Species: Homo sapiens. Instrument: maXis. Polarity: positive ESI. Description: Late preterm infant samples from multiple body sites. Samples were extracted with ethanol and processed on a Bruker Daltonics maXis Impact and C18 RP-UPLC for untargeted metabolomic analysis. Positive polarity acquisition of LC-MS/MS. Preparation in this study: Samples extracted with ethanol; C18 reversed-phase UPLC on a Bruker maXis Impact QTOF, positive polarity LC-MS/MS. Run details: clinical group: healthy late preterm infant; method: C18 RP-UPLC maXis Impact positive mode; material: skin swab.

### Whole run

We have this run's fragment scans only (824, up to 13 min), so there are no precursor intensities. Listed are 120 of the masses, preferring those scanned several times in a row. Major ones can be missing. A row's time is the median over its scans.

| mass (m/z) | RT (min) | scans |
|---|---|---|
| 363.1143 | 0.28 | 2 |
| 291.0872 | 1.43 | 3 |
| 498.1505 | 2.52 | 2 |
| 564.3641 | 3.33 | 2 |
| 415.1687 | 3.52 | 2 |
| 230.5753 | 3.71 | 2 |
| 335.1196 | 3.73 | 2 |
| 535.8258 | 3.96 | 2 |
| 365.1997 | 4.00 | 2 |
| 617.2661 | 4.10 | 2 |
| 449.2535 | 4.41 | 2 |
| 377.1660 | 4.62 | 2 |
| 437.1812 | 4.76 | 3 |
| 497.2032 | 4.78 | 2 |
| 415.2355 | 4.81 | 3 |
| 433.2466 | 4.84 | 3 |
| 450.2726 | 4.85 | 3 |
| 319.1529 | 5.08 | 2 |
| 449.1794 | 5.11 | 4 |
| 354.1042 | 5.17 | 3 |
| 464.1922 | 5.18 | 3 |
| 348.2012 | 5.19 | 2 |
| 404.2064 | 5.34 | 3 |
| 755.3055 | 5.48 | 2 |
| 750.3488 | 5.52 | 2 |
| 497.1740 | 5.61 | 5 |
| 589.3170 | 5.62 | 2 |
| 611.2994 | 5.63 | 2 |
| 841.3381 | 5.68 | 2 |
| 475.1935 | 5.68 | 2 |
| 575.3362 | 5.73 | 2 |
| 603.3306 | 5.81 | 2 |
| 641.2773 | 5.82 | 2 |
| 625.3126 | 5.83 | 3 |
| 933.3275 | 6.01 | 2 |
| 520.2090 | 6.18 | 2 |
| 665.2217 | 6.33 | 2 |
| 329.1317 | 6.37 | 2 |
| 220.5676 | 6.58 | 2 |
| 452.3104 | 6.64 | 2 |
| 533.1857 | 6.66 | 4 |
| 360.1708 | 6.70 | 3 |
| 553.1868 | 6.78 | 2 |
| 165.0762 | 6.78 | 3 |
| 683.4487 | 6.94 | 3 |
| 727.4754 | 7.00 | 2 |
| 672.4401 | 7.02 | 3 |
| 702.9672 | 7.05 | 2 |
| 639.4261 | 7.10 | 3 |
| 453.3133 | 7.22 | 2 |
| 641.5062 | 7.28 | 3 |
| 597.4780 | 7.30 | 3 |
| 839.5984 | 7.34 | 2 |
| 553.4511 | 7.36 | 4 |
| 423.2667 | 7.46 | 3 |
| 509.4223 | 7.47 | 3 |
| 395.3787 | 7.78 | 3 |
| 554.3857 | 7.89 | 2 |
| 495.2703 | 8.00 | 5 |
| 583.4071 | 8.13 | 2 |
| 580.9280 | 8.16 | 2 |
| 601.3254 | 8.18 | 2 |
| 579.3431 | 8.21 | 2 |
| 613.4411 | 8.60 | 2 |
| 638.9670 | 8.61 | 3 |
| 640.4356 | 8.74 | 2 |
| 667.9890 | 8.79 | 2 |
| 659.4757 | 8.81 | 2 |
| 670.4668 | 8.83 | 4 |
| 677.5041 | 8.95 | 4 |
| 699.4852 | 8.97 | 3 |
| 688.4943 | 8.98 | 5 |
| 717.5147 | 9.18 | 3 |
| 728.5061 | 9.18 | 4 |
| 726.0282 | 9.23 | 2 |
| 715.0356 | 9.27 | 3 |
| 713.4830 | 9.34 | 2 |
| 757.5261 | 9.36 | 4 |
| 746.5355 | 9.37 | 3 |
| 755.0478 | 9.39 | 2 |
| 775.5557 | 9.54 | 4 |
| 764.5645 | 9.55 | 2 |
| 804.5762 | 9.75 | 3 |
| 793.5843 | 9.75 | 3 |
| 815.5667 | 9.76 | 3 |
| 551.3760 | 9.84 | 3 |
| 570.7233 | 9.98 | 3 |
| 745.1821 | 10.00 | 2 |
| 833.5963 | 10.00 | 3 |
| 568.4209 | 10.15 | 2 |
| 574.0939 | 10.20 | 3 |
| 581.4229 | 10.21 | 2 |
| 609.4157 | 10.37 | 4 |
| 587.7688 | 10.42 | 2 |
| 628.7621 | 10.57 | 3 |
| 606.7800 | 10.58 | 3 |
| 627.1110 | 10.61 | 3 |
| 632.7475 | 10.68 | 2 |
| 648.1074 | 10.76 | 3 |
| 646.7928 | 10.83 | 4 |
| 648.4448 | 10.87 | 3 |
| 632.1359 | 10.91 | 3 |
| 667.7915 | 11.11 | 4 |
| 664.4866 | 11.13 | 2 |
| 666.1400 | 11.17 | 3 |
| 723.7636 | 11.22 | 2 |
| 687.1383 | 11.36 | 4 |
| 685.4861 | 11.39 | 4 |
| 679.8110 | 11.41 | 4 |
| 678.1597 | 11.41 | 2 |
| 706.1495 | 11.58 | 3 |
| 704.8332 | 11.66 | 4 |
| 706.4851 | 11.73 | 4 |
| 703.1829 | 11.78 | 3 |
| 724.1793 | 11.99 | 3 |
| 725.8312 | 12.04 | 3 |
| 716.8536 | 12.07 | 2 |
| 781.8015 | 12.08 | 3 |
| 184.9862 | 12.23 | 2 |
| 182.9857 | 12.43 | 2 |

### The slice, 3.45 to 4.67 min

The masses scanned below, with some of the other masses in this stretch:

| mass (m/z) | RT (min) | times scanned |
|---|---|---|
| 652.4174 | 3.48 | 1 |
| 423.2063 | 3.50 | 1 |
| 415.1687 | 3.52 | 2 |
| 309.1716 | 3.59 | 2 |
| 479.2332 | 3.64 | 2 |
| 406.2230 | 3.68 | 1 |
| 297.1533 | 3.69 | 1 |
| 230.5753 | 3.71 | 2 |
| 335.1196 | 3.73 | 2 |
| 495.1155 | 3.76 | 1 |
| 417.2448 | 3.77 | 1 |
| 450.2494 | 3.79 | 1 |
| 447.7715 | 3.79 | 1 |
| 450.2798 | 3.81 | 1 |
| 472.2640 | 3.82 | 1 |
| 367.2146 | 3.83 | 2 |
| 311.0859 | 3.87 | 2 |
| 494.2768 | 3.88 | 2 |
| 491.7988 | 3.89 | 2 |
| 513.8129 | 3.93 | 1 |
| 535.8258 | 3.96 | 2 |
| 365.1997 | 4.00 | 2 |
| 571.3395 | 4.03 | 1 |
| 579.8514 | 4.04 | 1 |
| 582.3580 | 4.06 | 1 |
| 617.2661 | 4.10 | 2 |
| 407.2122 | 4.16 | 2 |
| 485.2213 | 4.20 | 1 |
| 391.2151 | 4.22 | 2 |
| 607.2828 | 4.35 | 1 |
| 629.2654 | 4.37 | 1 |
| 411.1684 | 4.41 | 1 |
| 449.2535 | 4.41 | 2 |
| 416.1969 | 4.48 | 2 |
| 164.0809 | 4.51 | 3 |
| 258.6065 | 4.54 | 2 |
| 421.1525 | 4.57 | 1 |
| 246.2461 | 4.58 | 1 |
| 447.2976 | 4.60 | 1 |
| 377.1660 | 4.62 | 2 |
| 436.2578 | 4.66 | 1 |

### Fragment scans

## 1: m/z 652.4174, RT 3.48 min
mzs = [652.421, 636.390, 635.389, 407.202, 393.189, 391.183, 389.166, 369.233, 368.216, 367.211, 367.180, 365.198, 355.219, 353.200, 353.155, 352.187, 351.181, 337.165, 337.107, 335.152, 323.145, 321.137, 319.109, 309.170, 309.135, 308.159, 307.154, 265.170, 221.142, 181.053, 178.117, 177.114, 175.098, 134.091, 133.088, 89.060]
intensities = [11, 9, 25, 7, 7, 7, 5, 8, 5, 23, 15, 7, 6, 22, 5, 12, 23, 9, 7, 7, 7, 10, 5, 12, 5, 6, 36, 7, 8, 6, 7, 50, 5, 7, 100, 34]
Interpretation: Best ion formula, uncertain: C28H62NO15+. A better scan would help confirm this.
Peak assignments:
  89.060: C4H9O2+
  133.088: C6H13O3+
  175.098: C8H15O4+
  177.114: C8H17O4+
  307.154: C17H23O5+
  309.135: C16H21O6+
  309.170: C17H25O5+
  337.165: C18H25O6+
  351.181: C19H27O6+
  391.183: C14H31O12+
  635.389: C28H59O15+ loss of NH3

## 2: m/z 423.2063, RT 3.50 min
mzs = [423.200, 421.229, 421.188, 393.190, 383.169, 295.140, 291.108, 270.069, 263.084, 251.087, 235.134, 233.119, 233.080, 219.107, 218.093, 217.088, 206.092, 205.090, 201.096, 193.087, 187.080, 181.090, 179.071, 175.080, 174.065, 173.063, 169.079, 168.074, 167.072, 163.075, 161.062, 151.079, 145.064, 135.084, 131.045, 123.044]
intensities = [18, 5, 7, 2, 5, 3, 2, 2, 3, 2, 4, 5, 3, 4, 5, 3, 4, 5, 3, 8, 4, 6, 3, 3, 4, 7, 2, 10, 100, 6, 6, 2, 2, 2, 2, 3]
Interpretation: [M+H]+ of C22H30O8; best candidate, uncertain: 5,5'-Dimethoxysecoisolariciresinol, COc1cc(CC(CO)C(CO)Cc2cc(OC)c(O)c(OC)c2)cc(OC)c1O. A better scan would help confirm this.
Peak assignments:
  161.062: C10H9O2+
  163.075: C10H11O2+
  167.072: C9H11O3+
  193.087: C11H13O3+
  233.119: C14H17O3+
  383.169: C19H27O8+ loss of C3H4
  423.200: C22H31O8+ precursor
Ranked candidates for C22H30O8 [M+H]+:
  5,5'-Dimethoxysecoisolariciresinol, COc1cc(CC(CO)C(CO)Cc2cc(OC)c(O)c(OC)c2)cc(OC)c1O (0.51)
  COc1cc(CC(O)C(O)CC(O)CCc2cc(OC)c(O)c(OC)c2)ccc1O (0.03)
  none of these (0.46)

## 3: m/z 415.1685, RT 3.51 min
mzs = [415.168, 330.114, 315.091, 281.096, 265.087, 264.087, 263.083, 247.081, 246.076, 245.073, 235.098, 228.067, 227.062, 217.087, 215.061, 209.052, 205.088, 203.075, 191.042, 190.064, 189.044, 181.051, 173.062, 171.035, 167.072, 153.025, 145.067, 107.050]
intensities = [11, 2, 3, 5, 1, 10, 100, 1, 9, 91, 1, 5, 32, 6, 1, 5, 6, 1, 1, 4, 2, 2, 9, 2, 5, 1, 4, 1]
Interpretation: Formula candidates: C22H27N2O4S+ 0.44.

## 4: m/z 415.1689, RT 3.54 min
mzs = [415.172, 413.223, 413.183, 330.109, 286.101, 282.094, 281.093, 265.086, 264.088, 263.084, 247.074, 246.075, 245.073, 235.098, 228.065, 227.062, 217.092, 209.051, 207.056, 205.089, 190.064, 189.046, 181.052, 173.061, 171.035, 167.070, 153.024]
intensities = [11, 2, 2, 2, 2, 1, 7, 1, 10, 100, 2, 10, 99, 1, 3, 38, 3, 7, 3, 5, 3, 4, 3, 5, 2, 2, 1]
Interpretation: Formula candidates: C22H27N2O4S+ 0.44.

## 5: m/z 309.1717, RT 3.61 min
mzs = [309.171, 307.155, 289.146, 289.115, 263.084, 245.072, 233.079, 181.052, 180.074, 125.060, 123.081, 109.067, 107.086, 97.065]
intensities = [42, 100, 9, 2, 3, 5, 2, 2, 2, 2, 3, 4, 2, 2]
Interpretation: Formula candidates: C17H25O5+ 0.43.

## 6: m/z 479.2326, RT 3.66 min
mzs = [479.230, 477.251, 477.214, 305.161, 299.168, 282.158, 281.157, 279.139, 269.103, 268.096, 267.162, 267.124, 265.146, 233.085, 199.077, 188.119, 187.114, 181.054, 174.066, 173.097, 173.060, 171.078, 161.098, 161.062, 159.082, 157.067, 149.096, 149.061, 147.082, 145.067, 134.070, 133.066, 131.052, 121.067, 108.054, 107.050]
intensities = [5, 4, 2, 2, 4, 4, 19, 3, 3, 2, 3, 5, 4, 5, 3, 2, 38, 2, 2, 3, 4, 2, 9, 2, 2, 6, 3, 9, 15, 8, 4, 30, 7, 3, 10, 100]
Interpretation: C25H35O9+; most likely C25H34O9 as [M+H]+. No structure assigned.
Peak assignments:
  107.050: C7H7O+
  133.066: C9H9O+
  147.082: C10H11O+
  149.061: C9H9O2+
  157.067: C11H9O+
  161.098: C11H13O+
  187.114: C13H15O+
  267.124: C14H19O5+
  299.168: C12H27O8+
  479.230: C25H35O9+ precursor
Ranked candidates for C25H34O9 [M+H]+:
  OCC1OC(OC(CCc2ccc(O)cc2)CC(O)CCc2ccc(O)cc2)C(O)C(O)C1O (0.23)
  none of these (0.77)

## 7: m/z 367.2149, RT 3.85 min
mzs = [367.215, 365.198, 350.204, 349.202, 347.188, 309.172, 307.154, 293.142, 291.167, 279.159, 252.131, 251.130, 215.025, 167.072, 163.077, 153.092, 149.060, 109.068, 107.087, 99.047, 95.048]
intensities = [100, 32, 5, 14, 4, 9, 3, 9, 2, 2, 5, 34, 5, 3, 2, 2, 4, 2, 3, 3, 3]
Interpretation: Best ion formula, uncertain: C20H31O6+.
Peak assignments:
  95.048: C6H7O+
  107.087: C8H11+
  149.060: C9H9O2+
  153.092: C9H13O2+
  163.077: C10H11O2+
  167.072: C9H11O3+
  251.130: C14H19O4+
  279.159: C16H23O4+ loss of C4H8O2
  293.142: C16H21O5+ loss of C4H10O
  307.154: C17H23O5+ loss of C3H8O
  309.172: C17H25O5+ loss of C3H6O
  349.202: C20H29O5+ loss of H2O
  367.215: C20H31O6+ precursor

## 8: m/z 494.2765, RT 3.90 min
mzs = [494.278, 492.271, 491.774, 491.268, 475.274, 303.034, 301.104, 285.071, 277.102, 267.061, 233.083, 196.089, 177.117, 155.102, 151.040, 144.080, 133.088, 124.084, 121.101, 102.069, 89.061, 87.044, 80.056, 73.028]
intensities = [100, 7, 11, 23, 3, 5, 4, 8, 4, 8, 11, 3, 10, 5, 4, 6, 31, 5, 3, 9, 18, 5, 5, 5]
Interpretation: Best ion formula, uncertain: C24H41NNaO8+. Another ion of the same compound would help confirm this.
Peak assignments:
  73.028: C3H5O2+
  87.044: C4H7O2+
  89.061: C4H9O2+
  151.040: C8H7O3+
  233.083: C13H13O4+

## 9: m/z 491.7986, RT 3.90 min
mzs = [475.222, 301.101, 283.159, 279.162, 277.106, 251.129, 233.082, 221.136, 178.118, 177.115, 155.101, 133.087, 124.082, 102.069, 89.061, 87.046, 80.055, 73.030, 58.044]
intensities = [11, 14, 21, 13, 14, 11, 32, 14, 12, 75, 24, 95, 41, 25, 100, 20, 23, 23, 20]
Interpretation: Fragments with one fitting formula: 89.061 C4H9O2+, 87.046 C4H7O2+, 73.030 C3H5O2+. Often a marker: 89.061 (polyethylene glycol unit); isomers are possible.

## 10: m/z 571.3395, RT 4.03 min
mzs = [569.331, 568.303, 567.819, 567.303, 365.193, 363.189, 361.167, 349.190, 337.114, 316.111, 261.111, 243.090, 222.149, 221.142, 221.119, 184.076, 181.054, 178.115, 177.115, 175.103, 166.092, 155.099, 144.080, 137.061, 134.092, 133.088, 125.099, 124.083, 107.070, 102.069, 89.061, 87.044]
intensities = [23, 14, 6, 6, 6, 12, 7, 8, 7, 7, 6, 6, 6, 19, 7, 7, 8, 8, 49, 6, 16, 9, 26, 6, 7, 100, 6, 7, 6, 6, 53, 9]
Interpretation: Fragments with one fitting formula: 107.070 C4H11O3+, 89.061 C4H9O2+, 87.044 C4H7O2+. Often a marker: 89.061 (polyethylene glycol unit); isomers are possible.

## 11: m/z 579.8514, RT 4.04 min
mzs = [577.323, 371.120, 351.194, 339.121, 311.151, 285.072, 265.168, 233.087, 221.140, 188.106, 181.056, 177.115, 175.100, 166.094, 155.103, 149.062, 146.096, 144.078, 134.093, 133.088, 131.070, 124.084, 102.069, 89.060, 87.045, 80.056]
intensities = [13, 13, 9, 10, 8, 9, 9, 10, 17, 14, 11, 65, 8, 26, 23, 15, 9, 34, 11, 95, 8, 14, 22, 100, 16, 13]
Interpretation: Fragments with one fitting formula: 89.060 C4H9O2+, 87.045 C4H7O2+. Often a marker: 89.060 (polyethylene glycol unit); isomers are possible.

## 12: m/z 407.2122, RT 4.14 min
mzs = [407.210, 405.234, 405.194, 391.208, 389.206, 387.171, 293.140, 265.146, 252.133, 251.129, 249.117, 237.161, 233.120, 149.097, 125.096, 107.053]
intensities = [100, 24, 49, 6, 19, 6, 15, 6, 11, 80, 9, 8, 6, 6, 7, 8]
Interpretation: Best ion formula, uncertain: C22H31O7+. A better scan would help confirm this.

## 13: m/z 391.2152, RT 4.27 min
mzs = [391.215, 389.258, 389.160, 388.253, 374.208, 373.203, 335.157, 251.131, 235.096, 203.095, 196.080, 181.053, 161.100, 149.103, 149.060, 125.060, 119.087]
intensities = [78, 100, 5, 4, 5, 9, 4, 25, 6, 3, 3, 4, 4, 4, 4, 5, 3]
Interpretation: Best ion formula, uncertain: C22H31O6+. A better scan would help confirm this.

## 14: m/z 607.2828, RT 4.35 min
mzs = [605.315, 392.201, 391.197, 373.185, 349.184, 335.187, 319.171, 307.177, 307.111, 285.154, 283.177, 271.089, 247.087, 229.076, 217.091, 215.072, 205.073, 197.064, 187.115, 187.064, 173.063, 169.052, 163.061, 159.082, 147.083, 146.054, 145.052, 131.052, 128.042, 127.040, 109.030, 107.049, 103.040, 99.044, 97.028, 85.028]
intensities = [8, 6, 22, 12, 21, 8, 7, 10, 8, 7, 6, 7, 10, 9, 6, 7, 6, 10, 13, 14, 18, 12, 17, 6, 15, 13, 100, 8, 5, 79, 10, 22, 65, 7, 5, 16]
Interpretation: C31H43O12+; most likely C31H42O12 as [M+H]+. No structure assigned. A better scan would help confirm this.
Peak assignments:
  85.028: C4H5O2+
  97.028: C5H5O2+
  99.044: C5H7O2+
  103.040: C4H7O3+
  107.049: C7H7O+
  109.030: C6H5O2+
  127.040: C6H7O3+
  159.082: C11H11O+
  163.061: C6H11O5+
  197.064: C6H13O7+
  205.073: C8H13O6+
  215.072: C13H11O3+
  283.177: C12H27O7+
  285.154: C11H25O8+
  307.111: C23H15O+
  307.177: C14H27O7+
  319.171: C22H23O2+
  335.187: C19H27O5+
  373.185: C18H29O8+
  391.197: C18H31O9+

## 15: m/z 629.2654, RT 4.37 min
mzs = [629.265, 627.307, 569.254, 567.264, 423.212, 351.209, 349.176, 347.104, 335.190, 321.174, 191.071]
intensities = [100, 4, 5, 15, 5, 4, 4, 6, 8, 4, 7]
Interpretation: Elutes with scan 14, and together they fit one molecule, C31H42O12, as [M+H]+ there and [M+Na]+ here. That would make the ion C31H42NaO12+.
Peak assignments:
  191.071: C11H11O3+
  321.174: C18H25O5+
  335.190: C19H27O5+
  349.176: C21H26NaO3+
  423.212: C24H32NaO5+
  567.264: C30H40NaO9+ loss of CH2O3
  629.265: C31H42NaO12+ precursor

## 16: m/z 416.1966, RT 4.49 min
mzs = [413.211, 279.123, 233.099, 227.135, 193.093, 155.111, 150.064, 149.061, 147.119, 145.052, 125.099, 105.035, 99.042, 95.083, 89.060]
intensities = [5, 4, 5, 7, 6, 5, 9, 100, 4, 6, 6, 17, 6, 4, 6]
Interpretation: Best ion formula, uncertain: C19H30NO9+.
Peak assignments:
  89.060: C4H9O2+
  99.042: C5H7O2+
  105.035: C7H5O+
  145.052: C6H9O4+
  149.061: C9H9O2+
Ranked candidates for C19H26O9 [M+NH4]+:
  O=C(O)CCC(=O)OCCOCCOCCOCCOC(=O)c1ccccc1 (in silico) (0.17)
  none of these (0.83)

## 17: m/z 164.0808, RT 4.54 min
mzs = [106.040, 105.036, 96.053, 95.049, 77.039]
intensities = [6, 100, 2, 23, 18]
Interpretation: The ion is C10H11O2+. What was isolated is the M+1 isotope of that ion.

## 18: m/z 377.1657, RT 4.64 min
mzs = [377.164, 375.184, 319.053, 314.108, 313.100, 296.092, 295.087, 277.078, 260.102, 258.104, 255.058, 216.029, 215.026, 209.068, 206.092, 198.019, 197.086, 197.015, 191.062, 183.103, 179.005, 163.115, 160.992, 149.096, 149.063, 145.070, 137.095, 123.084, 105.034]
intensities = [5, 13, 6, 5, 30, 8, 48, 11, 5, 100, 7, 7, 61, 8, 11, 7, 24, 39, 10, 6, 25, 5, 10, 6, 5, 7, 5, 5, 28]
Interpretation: Formula candidates: C18H25N4O3S+ 0.09.

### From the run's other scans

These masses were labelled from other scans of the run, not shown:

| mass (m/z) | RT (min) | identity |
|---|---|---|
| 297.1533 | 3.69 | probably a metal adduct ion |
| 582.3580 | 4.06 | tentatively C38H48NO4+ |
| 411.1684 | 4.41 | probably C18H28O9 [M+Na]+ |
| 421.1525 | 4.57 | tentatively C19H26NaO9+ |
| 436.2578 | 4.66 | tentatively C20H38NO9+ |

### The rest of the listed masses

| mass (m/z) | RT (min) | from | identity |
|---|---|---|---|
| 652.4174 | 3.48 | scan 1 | tentatively C28H62NO15+ |
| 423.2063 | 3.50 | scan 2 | tentatively 5,5'-Dimethoxysecoisolariciresinol, C22H30O8 [M+H]+ |
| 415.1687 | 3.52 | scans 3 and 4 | unknown |
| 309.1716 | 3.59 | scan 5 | unknown |
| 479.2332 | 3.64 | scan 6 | probably C25H34O9 [M+H]+ |
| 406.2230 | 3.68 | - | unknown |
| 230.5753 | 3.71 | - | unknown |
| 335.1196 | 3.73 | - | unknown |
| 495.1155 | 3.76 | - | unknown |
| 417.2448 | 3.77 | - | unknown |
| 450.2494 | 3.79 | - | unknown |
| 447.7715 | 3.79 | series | probably a PEG-type polymer or detergent, in a series with steps of C2H4O |
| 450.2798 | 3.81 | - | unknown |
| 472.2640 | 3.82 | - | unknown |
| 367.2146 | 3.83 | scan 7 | tentatively C20H31O6+ |
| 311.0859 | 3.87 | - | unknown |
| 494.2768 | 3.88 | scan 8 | tentatively C24H41NNaO8+ |
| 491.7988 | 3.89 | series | probably a PEG-type polymer or detergent, in a series with steps of C2H4O |
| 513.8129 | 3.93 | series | probably a PEG-type polymer or detergent, in a series with steps of C2H4O |
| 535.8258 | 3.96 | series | probably a PEG-type polymer or detergent, in a series with steps of C2H4O |
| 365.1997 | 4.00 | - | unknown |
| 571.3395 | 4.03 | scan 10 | unknown |
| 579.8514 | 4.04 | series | probably a PEG-type polymer or detergent, in a series with steps of C2H4O |
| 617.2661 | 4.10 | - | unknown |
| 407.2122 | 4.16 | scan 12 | tentatively C22H31O7+ |
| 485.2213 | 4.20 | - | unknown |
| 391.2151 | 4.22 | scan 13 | tentatively C22H31O6+ |
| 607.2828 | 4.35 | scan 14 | probably C31H42O12 [M+H]+ |
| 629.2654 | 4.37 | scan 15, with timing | probably [M+Na]+ of the molecule that gives 607.2828 (C31H42O12) |
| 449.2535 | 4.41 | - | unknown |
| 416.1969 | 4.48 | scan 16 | tentatively C19H30NO9+ |
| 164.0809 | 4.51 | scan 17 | perhaps an isotope peak of C10H11O2+ |
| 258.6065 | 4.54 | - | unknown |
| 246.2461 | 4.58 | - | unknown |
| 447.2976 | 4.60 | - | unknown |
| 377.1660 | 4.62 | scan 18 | unknown |

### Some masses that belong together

- At 4.35 min, 2 masses probably come from one molecule, C31H42O12: 607.2828 [M+H]+ and 629.2654 [M+Na]+.